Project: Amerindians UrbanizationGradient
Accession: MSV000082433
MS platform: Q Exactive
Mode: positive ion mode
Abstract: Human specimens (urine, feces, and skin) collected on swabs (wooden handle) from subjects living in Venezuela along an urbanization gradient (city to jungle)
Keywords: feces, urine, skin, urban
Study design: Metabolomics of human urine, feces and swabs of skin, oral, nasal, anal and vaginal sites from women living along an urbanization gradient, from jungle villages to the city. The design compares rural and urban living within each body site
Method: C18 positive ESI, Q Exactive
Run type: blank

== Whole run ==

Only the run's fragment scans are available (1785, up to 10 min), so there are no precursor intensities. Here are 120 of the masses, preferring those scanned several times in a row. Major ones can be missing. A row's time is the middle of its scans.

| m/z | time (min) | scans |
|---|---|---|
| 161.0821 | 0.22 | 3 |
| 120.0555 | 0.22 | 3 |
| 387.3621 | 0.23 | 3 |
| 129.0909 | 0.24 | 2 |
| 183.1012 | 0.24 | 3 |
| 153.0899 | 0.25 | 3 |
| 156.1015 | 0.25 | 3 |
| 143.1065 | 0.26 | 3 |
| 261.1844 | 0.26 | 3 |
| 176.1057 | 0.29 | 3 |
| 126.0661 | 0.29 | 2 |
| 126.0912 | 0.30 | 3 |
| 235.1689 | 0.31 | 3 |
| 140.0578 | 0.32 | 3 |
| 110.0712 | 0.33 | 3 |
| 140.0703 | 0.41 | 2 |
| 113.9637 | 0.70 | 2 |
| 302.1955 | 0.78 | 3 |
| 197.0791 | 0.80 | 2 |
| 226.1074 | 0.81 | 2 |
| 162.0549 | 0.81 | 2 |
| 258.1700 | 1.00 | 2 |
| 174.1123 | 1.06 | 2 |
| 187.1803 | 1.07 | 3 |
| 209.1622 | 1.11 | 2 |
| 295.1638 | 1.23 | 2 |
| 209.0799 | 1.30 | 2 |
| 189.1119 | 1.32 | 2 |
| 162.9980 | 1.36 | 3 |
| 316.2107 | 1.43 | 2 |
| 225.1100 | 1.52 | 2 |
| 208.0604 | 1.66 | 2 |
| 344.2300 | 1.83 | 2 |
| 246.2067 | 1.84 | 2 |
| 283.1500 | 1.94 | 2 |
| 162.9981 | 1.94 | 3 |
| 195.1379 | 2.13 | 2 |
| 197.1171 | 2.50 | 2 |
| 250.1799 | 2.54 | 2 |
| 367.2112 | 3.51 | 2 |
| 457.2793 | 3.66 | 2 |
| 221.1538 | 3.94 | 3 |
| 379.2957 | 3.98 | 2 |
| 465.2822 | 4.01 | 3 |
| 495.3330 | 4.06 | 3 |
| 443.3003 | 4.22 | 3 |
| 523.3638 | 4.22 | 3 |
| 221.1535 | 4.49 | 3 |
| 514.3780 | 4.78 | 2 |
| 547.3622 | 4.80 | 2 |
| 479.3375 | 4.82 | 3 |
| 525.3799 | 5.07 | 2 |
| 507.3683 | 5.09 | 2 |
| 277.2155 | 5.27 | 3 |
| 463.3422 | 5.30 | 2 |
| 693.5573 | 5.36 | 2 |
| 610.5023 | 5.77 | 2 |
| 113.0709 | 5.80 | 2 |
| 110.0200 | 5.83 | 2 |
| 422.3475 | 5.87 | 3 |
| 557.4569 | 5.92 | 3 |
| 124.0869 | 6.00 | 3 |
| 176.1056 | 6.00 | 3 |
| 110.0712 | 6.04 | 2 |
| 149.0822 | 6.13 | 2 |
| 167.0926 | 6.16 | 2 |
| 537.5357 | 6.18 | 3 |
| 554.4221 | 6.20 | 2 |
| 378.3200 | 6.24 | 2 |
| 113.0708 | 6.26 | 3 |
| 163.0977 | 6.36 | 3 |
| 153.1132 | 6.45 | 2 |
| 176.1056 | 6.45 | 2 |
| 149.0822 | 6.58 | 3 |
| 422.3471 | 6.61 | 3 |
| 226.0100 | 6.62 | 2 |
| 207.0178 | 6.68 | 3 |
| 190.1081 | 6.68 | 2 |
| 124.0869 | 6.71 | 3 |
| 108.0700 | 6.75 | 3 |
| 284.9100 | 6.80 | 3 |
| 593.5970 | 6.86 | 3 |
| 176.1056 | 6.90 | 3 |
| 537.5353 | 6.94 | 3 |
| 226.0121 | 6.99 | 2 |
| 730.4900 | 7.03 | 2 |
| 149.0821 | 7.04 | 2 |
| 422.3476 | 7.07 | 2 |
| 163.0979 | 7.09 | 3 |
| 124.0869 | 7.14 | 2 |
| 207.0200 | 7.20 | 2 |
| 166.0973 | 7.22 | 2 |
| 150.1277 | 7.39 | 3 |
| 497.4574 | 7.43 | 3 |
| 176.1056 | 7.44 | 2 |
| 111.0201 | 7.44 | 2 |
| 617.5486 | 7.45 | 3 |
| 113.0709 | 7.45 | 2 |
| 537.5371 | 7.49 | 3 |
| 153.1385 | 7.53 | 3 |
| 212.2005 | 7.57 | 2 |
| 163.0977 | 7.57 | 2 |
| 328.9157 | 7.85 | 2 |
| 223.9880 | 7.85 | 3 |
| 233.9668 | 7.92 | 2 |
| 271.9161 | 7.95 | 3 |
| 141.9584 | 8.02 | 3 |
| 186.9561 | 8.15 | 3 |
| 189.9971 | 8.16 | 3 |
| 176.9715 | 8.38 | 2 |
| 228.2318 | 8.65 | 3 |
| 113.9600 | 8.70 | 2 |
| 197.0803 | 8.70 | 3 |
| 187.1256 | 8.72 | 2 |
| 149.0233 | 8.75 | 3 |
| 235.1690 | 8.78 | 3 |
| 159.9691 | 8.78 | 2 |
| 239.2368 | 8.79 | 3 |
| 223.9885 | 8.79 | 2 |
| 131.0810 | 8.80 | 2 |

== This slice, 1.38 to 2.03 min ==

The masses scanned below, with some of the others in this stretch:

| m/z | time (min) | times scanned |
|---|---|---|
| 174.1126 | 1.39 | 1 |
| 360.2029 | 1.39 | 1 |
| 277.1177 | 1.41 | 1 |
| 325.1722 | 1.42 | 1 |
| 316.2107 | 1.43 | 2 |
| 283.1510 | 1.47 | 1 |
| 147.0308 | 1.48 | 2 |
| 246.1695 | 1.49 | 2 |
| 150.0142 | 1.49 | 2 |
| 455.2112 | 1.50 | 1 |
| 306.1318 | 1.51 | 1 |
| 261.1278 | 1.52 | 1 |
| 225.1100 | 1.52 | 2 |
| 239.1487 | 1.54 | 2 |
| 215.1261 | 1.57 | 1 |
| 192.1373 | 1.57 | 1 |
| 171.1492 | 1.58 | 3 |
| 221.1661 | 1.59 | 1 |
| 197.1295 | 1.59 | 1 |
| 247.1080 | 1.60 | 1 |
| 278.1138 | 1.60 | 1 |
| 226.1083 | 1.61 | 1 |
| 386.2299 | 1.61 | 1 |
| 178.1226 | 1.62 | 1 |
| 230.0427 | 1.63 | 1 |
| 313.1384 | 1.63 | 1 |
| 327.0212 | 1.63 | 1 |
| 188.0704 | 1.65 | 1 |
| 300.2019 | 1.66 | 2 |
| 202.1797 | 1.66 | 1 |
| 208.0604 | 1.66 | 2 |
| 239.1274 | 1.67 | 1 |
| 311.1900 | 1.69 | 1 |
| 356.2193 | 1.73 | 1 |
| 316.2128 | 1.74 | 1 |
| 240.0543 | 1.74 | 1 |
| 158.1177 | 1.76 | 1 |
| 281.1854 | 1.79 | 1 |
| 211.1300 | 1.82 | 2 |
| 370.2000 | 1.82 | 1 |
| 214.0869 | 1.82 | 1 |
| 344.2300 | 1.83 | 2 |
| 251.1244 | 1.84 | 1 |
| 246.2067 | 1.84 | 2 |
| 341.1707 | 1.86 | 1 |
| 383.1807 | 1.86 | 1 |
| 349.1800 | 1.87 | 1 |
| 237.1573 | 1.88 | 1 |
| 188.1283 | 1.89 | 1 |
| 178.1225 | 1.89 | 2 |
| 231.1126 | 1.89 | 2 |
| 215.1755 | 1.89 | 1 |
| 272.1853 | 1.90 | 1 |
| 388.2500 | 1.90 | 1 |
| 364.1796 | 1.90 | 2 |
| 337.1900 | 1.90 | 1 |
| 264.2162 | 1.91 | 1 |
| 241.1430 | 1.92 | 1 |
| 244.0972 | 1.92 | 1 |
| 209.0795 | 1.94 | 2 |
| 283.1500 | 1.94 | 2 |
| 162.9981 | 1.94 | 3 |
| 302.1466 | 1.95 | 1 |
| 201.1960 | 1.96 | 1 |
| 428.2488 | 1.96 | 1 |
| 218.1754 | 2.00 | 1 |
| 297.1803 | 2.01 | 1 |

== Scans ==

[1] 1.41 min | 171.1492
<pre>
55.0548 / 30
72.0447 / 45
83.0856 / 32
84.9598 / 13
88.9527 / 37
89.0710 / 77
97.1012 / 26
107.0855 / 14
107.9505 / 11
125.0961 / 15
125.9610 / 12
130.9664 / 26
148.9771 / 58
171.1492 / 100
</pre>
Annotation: The ion is C9H19N2O+. (p = 0.96).
Ranked candidates for C9H18N2O [M+H]+: 3-Cyclohexyl-1,1-dimethylurea, CN(C)C(=O)NC1CCCCC1 36%; something else 64%
Assigned peaks: 171.1492 precursor; 125.0961 C8H13O+ loss of CH6N2; 107.0855 C8H11+; 97.1012 C7H13+ loss of C2H6N2O; 89.0710 C3H9N2O+ loss of C6H10; 83.0856 C6H11+ loss of C3H8N2O; 72.0447 C3H6NO+ loss of C6H13N; 55.0548 C4H7+

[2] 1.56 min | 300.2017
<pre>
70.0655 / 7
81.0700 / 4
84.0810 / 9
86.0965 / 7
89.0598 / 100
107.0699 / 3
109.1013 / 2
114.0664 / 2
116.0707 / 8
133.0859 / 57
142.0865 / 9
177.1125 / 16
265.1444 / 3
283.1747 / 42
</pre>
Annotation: C12H26O7, seen as [M+NH4]+; assigned to Hexaethylene glycol, OCCOCCOCCOCCOCCOCCO. (p = 0.92). Likely class: Organooxygen compounds.
Ranked candidates for C12H26O7 [M+NH4]+: Hexaethylene glycol, OCCOCCOCCOCCOCCOCCO 92%; something else 8%
Assigned peaks: 283.1747 C12H27O7+ loss of NH3; 133.0859 C6H13O3+ (piece *CCOCCOCCO); 89.0598 C4H9O2+ (piece *CCOCCO)

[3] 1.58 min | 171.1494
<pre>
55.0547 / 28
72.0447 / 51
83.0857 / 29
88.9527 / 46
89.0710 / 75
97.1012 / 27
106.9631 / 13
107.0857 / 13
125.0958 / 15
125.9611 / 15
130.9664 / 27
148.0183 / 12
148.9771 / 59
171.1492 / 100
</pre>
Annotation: The ion is C9H19N2O+. (p = 0.96).
Ranked candidates for C9H18N2O [M+H]+: 3-Cyclohexyl-1,1-dimethylurea, CN(C)C(=O)NC1CCCCC1 36%; something else 64%
Assigned peaks: 171.1492 precursor; 125.0958 C8H13O+ loss of CH6N2; 107.0857 C8H11+; 97.1012 C7H13+ loss of C2H6N2O; 89.0710 C3H9N2O+ loss of C6H10; 83.0857 C6H11+ loss of C3H8N2O; 72.0447 C3H6NO+ loss of C6H13N; 55.0547 C4H7+

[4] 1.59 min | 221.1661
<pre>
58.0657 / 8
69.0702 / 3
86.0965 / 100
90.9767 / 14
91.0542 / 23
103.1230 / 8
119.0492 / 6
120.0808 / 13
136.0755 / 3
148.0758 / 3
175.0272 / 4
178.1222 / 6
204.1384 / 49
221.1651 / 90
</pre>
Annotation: Ion C13H21N2O+, likely [M+H]+ of C13H20N2O; structure open. (p = 0.98).
Ranked candidates for C13H20N2O [M+H]+: N-(5-aminopentyl)-2-phenylacetamide, NCCCCCNC(=O)Cc1ccccc1 (in silico) 23%; something else 77%
Assigned peaks: 221.1651 precursor; 204.1384 C13H18NO+ loss of NH3; 178.1222 C11H16NO+ loss of C2H5N; 120.0808 C8H10N+; 119.0492 C8H7O+; 103.1230 C5H15N2+; 91.0542 C7H7+; 86.0965 C5H12N+; 58.0657 C3H8N+

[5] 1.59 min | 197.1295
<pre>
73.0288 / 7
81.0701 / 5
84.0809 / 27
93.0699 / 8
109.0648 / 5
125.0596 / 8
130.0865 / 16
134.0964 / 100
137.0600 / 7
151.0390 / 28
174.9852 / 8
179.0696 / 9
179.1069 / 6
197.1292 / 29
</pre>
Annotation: Ion C10H17N2O2+, likely [M+H]+ of C10H16N2O2; structure open. (p = 0.91). Likely class: Carboxylic acids and derivatives.
Ranked candidates for C10H16N2O2 [M+H]+: alpha-Amino-1H-pyrrole-1-hexanoic acid, NC(CCCCn1cccc1)C(=O)O 43%; Amyclenomycin, NC1C=CC(CCC(N)C(=O)O)C=C1 4%; something else 53%
Assigned peaks: 197.1292 precursor; 137.0600 C8H9O2+ loss of C2H8N2; 134.0964 C9H12N+ loss of CH5NO2; 130.0865 C6H12NO2+ loss of C4H5N; 125.0596 C7H9O2+ loss of C3H8N2; 109.0648 C7H9O+ loss of C3H8N2O; 93.0699 C7H9+; 84.0809 C5H10N+; 81.0701 C6H9+; 73.0288 C3H5O2+

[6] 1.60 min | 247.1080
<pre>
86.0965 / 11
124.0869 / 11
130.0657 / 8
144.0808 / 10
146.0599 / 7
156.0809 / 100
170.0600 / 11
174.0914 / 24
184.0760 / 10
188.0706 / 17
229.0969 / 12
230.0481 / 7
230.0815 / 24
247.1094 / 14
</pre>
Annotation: Ion C13H15N2O3+, likely [M+H]+ of C13H14N2O3; structure open. (p = 0.94).
Ranked candidates for C13H14N2O3 [M+H]+: O=C(O)C1Cc2c([nH]c3ccccc23)C(CO)N1 43%; 2-amino-5-(1H-indol-3-yl)-4-oxopentanoic acid, NC(CC(=O)Cc1c[nH]c2ccccc12)C(=O)O 4%; something else 53%
Assigned peaks: 247.1094 precursor; 230.0815 C13H12NO3+ loss of NH3; 229.0969 C13H13N2O2+ loss of H2O; 188.0706 C11H10NO2+ loss of C2H5NO; 184.0760 C12H10NO+ loss of CH5NO2; 174.0914 C11H12NO+ loss of C2H3NO2; 170.0600 C11H8NO+ loss of C2H7NO2; 156.0809 C11H10N+ loss of C2H5NO3; 146.0599 C9H8NO+; 144.0808 C10H10N+; 130.0657 C9H8N+

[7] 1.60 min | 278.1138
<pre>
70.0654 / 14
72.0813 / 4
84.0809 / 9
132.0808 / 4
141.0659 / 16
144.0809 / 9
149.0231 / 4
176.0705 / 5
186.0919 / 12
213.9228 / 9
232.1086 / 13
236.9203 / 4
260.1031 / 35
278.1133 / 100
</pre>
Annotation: Ion C13H16N3O4+, likely [M+H]+ of C13H15N3O4; structure open. (p = 0.79).
Assigned peaks: 278.1133 precursor; 260.1031 C13H14N3O3+ loss of H2O; 232.1086 C12H14N3O2+ loss of CH2O2; 186.0919 C12H12NO+ loss of CH4N2O3; 176.0705 C10H10NO2+; 149.0231 C8H5O3+; 144.0809 C10H10N+; 141.0659 C6H9N2O2+; 132.0808 C9H10N+; 84.0809 C5H10N+; 72.0813 C4H10N+; 70.0654 C4H8N+

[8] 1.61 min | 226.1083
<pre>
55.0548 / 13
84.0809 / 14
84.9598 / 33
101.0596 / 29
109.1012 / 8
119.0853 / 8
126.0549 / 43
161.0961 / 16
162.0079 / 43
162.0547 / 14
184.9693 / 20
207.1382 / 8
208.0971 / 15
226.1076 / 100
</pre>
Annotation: The ion is C11H16NO4+. A better scan would help confirm this. (p = 0.91).
Assigned peaks: 226.1076 precursor; 208.0971 C11H14NO3+ loss of H2O; 162.0547 C9H8NO2+; 126.0549 C6H8NO2+; 119.0853 C9H11+; 109.1012 C8H13+; 101.0596 C5H9O2+; 84.0809 C5H10N+; 55.0548 C4H7+

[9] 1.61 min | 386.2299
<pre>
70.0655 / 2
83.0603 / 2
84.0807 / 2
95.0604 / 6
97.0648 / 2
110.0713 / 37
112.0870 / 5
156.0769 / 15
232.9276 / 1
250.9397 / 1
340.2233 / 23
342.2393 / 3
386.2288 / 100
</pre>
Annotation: Level 3: related to the [M+H]+ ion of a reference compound, CCCCCC(C)NC(Cc1cnc[nH]1)C(=O)O, with +C5H8O4 (+132.0423 Da). Likely C18H31N3O6, observed as [M+H]+.
Assigned peaks: 386.2288 precursor; 342.2393 C17H32N3O4+ loss of CO2; 340.2233 C17H30N3O4+ loss of CH2O2; 156.0769 C6H10N3O2+; 112.0870 C5H10N3+; 110.0713 C5H8N3+; 95.0604 C5H7N2+; 83.0603 C4H7N2+

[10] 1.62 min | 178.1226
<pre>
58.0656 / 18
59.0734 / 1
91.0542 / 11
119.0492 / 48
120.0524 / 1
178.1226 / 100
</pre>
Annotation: The ion is C11H16NO+. (p = 1.00).
Ranked candidates for C11H16NO [M]+: (3-formylphenyl)methyl-trimethylazanium, C[N+](C)(C)Cc1cccc(C=O)c1 31%; (2-formylphenyl)methyl-trimethylazanium, C[N+](C)(C)Cc1ccccc1C=O 27%; trimethyl(phenacyl)azanium, C[N+](C)(C)CC(=O)c1ccccc1 16%; (4-formylphenyl)methyl-trimethylazanium, C[N+](C)(C)Cc1ccc(C=O)cc1 4%; something else 22%
Assigned peaks: 178.1226 precursor; 119.0492 C8H7O+ loss of C3H9N; 91.0542 C7H7+ loss of C4H9NO; 58.0656 C3H8N+

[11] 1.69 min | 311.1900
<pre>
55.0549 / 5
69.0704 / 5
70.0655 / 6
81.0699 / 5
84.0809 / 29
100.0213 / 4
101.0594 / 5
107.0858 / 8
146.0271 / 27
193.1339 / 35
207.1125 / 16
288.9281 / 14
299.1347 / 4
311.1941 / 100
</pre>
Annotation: Small ions: 107.0858 C8H11+, 84.0809 C5H10N+, 81.0699 C6H9+, 70.0655 C4H8N+, 69.0704 C5H9+, 55.0549 C4H7+. Possible markers: 84.0809 (lysine or pipecolate immonium), 70.0655 (proline immonium).

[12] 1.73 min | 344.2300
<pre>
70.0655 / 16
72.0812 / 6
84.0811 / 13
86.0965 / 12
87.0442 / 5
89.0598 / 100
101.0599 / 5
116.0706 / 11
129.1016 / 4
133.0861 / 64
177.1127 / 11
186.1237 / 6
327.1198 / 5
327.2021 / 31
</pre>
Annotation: C14H30O8, seen as [M+NH4]+; assigned to heptaethylene glycol, OCCOCCOCCOCCOCCOCCOCCO. (p = 0.92).
Ranked candidates for C14H30O8 [M+NH4]+: heptaethylene glycol, OCCOCCOCCOCCOCCOCCOCCO 92%; something else 8%
Assigned peaks: 327.2021 C14H31O8+ loss of NH3; 177.1127 C8H17O4+ (piece *CCOCCOCCOCCO); 133.0861 C6H13O3+ (piece *CCOCCOCCO); 101.0599 C5H9O2+; 89.0598 C4H9O2+ (piece *CCOCCO); 87.0442 C4H7O2+

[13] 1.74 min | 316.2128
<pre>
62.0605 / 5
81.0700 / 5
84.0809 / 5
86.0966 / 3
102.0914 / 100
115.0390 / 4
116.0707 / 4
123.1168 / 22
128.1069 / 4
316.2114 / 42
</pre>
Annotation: Ion C16H30NO5+, likely [M+H]+ of C16H29NO5; structure open. (p = 0.90).
Ranked candidates for C16H29NO5 [M+H]+: COC(=O)CCC(=O)OCCN1C(C)(C)CC(O)CC1(C)C 11%; CC1(C)CC(OC(=O)CCCC(=O)O)CC(C)(C)N1CCO (in silico) 3%; COC(=O)CCC(=O)OC1CC(C)(C)N(CCO)C(C)(C)C1 (in silico) 3%; something else 83%
Assigned peaks: 316.2114 precursor; 128.1069 C7H14NO+; 123.1168 C9H15+; 116.0707 C5H10NO2+; 102.0914 C5H12NO+; 84.0809 C5H10N+; 81.0700 C6H9+; 62.0605 C2H8NO+

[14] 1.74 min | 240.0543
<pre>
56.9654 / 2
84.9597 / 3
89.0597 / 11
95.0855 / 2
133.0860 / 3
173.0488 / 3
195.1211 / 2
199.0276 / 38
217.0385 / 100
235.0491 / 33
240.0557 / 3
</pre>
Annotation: Reads as metal adduct ion. (p = 0.58)

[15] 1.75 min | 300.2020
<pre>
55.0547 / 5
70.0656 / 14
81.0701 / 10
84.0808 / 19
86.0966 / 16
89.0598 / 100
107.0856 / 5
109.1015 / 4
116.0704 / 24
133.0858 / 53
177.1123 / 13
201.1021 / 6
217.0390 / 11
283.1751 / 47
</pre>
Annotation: The ion is C12H30NO7+. (p = 1.00). Likely class: Organooxygen compounds.
Assigned peaks: 283.1751 C12H27O7+ loss of NH3; 133.0858 C6H13O3+; 109.1015 C8H13+; 107.0856 C8H11+; 89.0598 C4H9O2+; 81.0701 C6H9+; 55.0547 C4H7+

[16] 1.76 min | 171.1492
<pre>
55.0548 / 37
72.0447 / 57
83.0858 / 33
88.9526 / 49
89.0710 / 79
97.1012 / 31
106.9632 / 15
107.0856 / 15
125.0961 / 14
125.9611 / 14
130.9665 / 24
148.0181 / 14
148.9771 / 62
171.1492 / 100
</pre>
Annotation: The ion is C9H19N2O+. (p = 0.96).
Ranked candidates for C9H18N2O [M+H]+: 3-Cyclohexyl-1,1-dimethylurea, CN(C)C(=O)NC1CCCCC1 36%; something else 64%
Assigned peaks: 171.1492 precursor; 125.0961 C8H13O+ loss of CH6N2; 107.0856 C8H11+; 97.1012 C7H13+ loss of C2H6N2O; 89.0710 C3H9N2O+ loss of C6H10; 83.0858 C6H11+ loss of C3H8N2O; 72.0447 C3H6NO+ loss of C6H13N; 55.0548 C4H7+

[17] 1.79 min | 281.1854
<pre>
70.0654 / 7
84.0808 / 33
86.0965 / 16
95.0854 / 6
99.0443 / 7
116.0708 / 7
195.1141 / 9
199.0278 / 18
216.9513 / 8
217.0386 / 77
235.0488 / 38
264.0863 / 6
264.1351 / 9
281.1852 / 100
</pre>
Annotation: Tentative composition C15H25N2O3+. This ion alone may not settle the call.

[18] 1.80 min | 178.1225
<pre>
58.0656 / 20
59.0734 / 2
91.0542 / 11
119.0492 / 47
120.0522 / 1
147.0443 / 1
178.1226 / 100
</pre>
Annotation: The ion is C11H16NO+. (p = 1.00).
Ranked candidates for C11H16NO [M]+: (3-formylphenyl)methyl-trimethylazanium, C[N+](C)(C)Cc1cccc(C=O)c1 15%; (2-formylphenyl)methyl-trimethylazanium, C[N+](C)(C)Cc1ccccc1C=O 15%; trimethyl(phenacyl)azanium, C[N+](C)(C)CC(=O)c1ccccc1 15%; (4-formylphenyl)methyl-trimethylazanium, C[N+](C)(C)Cc1ccc(C=O)cc1 4%; something else 51%
Assigned peaks: 178.1226 precursor; 119.0492 C8H7O+ loss of C3H9N; 91.0542 C7H7+ loss of C4H9NO; 58.0656 C3H8N+

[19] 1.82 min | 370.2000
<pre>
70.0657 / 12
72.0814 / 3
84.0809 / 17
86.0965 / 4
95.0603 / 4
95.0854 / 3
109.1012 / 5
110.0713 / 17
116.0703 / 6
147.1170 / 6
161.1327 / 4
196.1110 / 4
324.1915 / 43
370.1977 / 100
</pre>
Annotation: Ion C17H28N3O6+, likely [M+H]+ of C17H27N3O6; structure open. (p = 0.83).
Ranked candidates for C17H27N3O6 [M+H]+: O=C(O)CCCCCCCCC(O)C(=O)NC(Cc1cnc[nH]1)C(=O)O (in silico) 9%; O=C(O)CCCCCCCC(O)CC(=O)NC(Cc1cnc[nH]1)C(=O)O (in silico) 5%; something else 86%
Assigned peaks: 370.1977 precursor; 324.1915 C16H26N3O4+ loss of CH2O2; 196.1110 C14H14N+; 161.1327 C12H17+; 147.1170 C11H15+; 116.0703 C5H10NO2+; 110.0713 C5H8N3+; 109.1012 C8H13+; 95.0854 C7H11+; 95.0603 C5H7N2+; 86.0965 C5H12N+; 84.0809 C5H10N+; 72.0814 C4H10N+; 70.0657 C4H8N+

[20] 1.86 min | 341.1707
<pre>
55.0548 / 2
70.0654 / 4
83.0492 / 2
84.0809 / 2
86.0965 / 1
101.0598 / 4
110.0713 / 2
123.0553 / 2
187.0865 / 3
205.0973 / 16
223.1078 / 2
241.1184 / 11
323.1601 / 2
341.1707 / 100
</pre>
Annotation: Ion C16H25N2O6+, likely [M+H]+ of C16H24N2O6; structure open. (p = 0.76).
Assigned peaks: 341.1707 precursor; 323.1601 C16H23N2O5+ loss of H2O; 241.1184 C11H17N2O4+; 223.1078 C11H15N2O3+; 205.0973 C11H13N2O2+; 187.0865 C11H11N2O+; 123.0553 C6H7N2O+; 101.0598 C5H9O2+; 86.0965 C5H12N+; 84.0809 C5H10N+; 83.0492 C5H7O+; 70.0654 C4H8N+; 55.0548 C4H7+

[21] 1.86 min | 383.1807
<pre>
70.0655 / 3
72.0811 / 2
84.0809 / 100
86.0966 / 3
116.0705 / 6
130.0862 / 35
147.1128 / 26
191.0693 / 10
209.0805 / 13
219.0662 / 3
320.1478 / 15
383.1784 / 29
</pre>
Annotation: Ion C18H27N2O7+, likely [M+H]+ of C18H26N2O7; structure open. (p = 0.72).
Assigned peaks: 383.1784 precursor; 320.1478 C17H22NO5+ loss of CH5NO2; 209.0805 C11H13O4+; 191.0693 C11H11O3+; 147.1128 C6H15N2O2+; 130.0862 C6H12NO2+; 116.0705 C5H10NO2+; 84.0809 C5H10N+

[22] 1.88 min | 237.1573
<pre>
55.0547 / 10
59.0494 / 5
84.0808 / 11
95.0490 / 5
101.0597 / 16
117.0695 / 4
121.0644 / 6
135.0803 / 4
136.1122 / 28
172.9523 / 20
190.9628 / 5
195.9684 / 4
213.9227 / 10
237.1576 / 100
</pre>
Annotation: Ion C11H22N2NaO2+, likely [M+Na]+ of C11H22N2O2; structure open. (p = 0.92). Likely class: Carboxylic acids and derivatives. This ion alone may not settle the call.
Assigned peaks: 237.1576 precursor; 136.1122 C9H14N+; 135.0803 C9H11O+; 121.0644 C8H9O+; 117.0695 C9H9+; 101.0597 C5H9O2+; 95.0490 C6H7O+; 84.0808 C5H10N+; 59.0494 C3H7O+; 55.0547 C4H7+

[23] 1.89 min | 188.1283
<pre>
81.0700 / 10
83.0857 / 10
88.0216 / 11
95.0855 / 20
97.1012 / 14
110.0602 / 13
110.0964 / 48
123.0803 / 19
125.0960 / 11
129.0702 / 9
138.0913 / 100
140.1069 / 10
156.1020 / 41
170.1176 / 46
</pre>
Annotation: Ion C9H18NO3+, likely [M+H]+ of C9H17NO3; structure open. (p = 0.74).
Assigned peaks: 170.1176 C9H16NO2+ loss of H2O; 156.1020 C8H14NO2+ loss of CH4O; 140.1069 C8H14NO+ loss of CH4O2; 138.0913 C8H12NO+; 125.0960 C8H13O+ loss of CH5NO2; 123.0803 C8H11O+; 110.0964 C7H12N+ loss of C2H6O3; 110.0602 C6H8NO+; 97.1012 C7H13+ loss of C2H5NO3; 95.0855 C7H11+ loss of C2H7NO3; 83.0857 C6H11+; 81.0700 C6H9+

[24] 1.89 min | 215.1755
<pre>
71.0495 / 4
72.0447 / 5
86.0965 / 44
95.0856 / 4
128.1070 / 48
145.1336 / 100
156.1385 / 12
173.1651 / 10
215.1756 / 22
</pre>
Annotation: Comes out with scan 22, and the two masses fit one molecule, C11H22N2O2, as [M+Na]+ there and [M+H]+ here. The ion is then C11H23N2O2+.
Assigned peaks: 215.1756 precursor; 173.1651 C9H21N2O+ loss of C2H2O; 156.1385 C9H18NO+ loss of C2H5NO; 145.1336 C7H17N2O+ loss of C4H6O; 128.1070 C7H14NO+ loss of C4H9NO; 86.0965 C5H12N+; 72.0447 C3H6NO+; 71.0495 C4H7O+

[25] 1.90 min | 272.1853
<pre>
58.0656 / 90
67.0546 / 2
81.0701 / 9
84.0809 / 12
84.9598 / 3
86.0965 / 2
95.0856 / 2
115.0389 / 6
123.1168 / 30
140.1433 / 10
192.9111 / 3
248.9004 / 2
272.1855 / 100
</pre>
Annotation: Ion C14H26NO4+, likely [M+H]+ of C14H25NO4; structure open. (p = 0.97).
Ranked candidates for C14H25NO4 [M+H]+: COC(=O)CCC(=O)OC1CC(C)(C)NC(C)(C)C1 25%; CC1(C)CC(OC(=O)CCCC(=O)O)CC(C)(C)N1 23%; CC(CC(=O)OC1CC(C)(C)NC(C)(C)C1)C(=O)O 4%; something else 48%
Assigned peaks: 272.1855 precursor; 140.1433 C9H18N+; 123.1168 C9H15+; 115.0389 C5H7O3+; 84.0809 C5H10N+; 81.0701 C6H9+; 58.0656 C3H8N+

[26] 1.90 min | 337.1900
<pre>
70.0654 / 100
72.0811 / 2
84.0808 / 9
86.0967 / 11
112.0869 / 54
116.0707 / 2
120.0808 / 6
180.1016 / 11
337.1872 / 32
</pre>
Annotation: Ranked ion formulas (unconfirmed): C13H29N4O4S+ 0.39. Small ions: 120.0808 C8H10N+, 86.0967 C5H12N+, 84.0808 C5H10N+, 70.0654 C4H8N+. Possible markers: 70.0654 (proline immonium).

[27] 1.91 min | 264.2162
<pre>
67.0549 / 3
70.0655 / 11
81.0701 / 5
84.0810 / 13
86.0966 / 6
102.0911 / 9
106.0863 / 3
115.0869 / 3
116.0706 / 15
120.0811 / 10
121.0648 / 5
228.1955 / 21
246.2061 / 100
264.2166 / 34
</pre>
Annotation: The ion is C13H30NO4+. (p = 1.00).
Assigned peaks: 264.2166 precursor; 246.2061 C13H28NO3+ loss of H2O; 228.1955 C13H26NO2+ loss of 2 H2O; 121.0648 C8H9O+; 120.0811 C8H10N+; 116.0706 C5H10NO2+; 102.0911 C5H12NO+; 86.0966 C5H12N+; 84.0810 C5H10N+; 81.0701 C6H9+; 70.0655 C4H8N+

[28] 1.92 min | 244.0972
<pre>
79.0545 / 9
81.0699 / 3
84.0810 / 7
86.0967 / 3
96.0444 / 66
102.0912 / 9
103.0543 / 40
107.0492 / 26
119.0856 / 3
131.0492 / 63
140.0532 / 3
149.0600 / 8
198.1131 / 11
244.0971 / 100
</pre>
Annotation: The ion is C14H14NO3+. (p = 0.94).
Assigned peaks: 244.0971 precursor; 149.0600 C9H9O2+ loss of C5H5NO; 131.0492 C9H7O+; 119.0856 C9H11+; 107.0492 C7H7O+; 103.0543 C8H7+; 96.0444 C5H6NO+; 81.0699 C6H9+; 79.0545 C6H7+

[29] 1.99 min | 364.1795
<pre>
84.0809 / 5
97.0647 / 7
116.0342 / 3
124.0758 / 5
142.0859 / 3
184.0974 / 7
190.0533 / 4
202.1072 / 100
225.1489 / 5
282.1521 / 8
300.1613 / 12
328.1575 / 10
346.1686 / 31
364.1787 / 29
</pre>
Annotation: Tentative composition C16H30NO6S+. A better scan would help confirm this. (p = 0.53).
Assigned peaks: 364.1787 precursor; 346.1686 C16H28NO5S+ loss of H2O; 328.1575 C16H26NO4S+ loss of 2 H2O; 300.1613 C15H26NO3S+ loss of CH2O2 + H2O; 282.1521 C15H24NO2S+; 225.1489 C13H21O3+; 202.1072 C9H16NO4+; 184.0974 C9H14NO3+; 124.0758 C7H10NO+; 97.0647 C6H9O+; 84.0809 C5H10N+

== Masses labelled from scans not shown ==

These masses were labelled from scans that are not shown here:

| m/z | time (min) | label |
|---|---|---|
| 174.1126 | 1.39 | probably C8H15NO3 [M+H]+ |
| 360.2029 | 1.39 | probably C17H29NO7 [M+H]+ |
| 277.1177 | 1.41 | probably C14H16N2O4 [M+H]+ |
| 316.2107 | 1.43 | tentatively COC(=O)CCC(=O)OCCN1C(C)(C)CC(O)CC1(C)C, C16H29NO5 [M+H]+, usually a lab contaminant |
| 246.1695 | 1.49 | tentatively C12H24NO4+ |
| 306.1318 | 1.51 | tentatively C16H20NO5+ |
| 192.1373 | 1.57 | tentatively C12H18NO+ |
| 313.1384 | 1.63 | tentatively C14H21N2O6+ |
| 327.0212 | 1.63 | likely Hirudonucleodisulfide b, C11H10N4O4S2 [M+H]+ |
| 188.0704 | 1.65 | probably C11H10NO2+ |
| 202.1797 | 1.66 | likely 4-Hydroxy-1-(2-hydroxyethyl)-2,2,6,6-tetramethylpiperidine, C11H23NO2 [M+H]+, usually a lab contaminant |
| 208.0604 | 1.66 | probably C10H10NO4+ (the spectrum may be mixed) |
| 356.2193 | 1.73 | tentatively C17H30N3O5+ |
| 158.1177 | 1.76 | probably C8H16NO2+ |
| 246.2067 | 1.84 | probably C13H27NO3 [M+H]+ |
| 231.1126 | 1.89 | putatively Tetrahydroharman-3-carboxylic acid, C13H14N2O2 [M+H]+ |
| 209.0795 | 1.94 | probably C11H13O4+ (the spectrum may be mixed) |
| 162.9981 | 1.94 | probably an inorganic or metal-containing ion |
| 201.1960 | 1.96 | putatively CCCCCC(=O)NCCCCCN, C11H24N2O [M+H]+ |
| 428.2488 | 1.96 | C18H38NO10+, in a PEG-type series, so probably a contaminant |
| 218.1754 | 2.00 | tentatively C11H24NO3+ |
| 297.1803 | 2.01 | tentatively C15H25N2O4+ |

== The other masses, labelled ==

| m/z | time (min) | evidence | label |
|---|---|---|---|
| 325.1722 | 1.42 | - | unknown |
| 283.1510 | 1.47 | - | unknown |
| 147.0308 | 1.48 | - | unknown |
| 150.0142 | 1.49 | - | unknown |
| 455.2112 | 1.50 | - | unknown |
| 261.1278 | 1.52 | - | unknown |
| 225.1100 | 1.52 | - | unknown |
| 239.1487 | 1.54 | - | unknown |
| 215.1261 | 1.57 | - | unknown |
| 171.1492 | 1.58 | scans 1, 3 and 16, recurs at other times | C9H19N2O+ (perhaps background, or a peak's tail) |
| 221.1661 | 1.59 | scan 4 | probably C13H20N2O [M+H]+ |
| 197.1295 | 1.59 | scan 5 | probably C10H16N2O2 [M+H]+ |
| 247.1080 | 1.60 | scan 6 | probably C13H14N2O3 [M+H]+ |
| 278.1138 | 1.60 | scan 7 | probably C13H15N3O4 [M+H]+ |
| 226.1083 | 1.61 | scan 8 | probably C11H16NO4+ |
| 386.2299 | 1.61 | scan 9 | probably C18H31N3O6 [M+H]+ |
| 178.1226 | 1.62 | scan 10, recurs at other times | C11H16NO+ (perhaps background, or a peak's tail) |
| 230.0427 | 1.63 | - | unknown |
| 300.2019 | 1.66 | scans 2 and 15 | Hexaethylene glycol, C12H26O7 [M+NH4]+, usually a lab contaminant |
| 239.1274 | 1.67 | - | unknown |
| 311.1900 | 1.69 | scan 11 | unknown |
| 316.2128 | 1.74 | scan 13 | probably C16H29NO5 [M+H]+ |
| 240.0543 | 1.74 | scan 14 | probably a metal adduct ion |
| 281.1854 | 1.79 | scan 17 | tentatively C15H25N2O3+ |
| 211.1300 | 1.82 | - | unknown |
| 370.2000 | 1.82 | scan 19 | probably C17H27N3O6 [M+H]+ |
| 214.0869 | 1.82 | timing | probably [M+H-NH3]+ of the molecule that gives 231.1126 (putatively Tetrahydroharman-3-carboxylic acid) |
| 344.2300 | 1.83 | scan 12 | heptaethylene glycol, C14H30O8 [M+NH4]+, usually a lab contaminant |
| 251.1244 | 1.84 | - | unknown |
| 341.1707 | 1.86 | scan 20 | probably C16H24N2O6 [M+H]+ |
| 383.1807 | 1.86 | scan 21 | probably C18H26N2O7 [M+H]+ |
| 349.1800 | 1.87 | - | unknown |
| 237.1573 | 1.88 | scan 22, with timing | probably [M+Na]+ of the molecule that gives 215.1755 (C11H22N2O2) |
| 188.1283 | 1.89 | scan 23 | probably C9H17NO3 [M+H]+ |
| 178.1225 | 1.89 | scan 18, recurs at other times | C11H16NO+ (perhaps background, or a peak's tail) |
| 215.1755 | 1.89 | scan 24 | probably C11H22N2O2 [M+H]+ |
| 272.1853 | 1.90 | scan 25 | probably C14H25NO4 [M+H]+ |
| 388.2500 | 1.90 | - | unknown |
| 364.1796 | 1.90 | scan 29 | tentatively C16H30NO6S+ |
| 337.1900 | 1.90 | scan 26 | unknown |
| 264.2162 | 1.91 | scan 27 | C13H30NO4+ |
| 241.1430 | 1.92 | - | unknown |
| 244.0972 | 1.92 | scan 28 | C14H14NO3+ |
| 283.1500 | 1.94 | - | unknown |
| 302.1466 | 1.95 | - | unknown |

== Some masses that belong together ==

- At 1.89 min, 2 masses probably come from one molecule, putatively Tetrahydroharman-3-carboxylic acid (C13H14N2O2): 231.1126 [M+H]+ and 214.0869 [M+H-NH3]+.
- At 1.89 min, 2 masses probably come from one molecule, C11H22N2O2: 215.1755 [M+H]+ and 237.1573 [M+Na]+.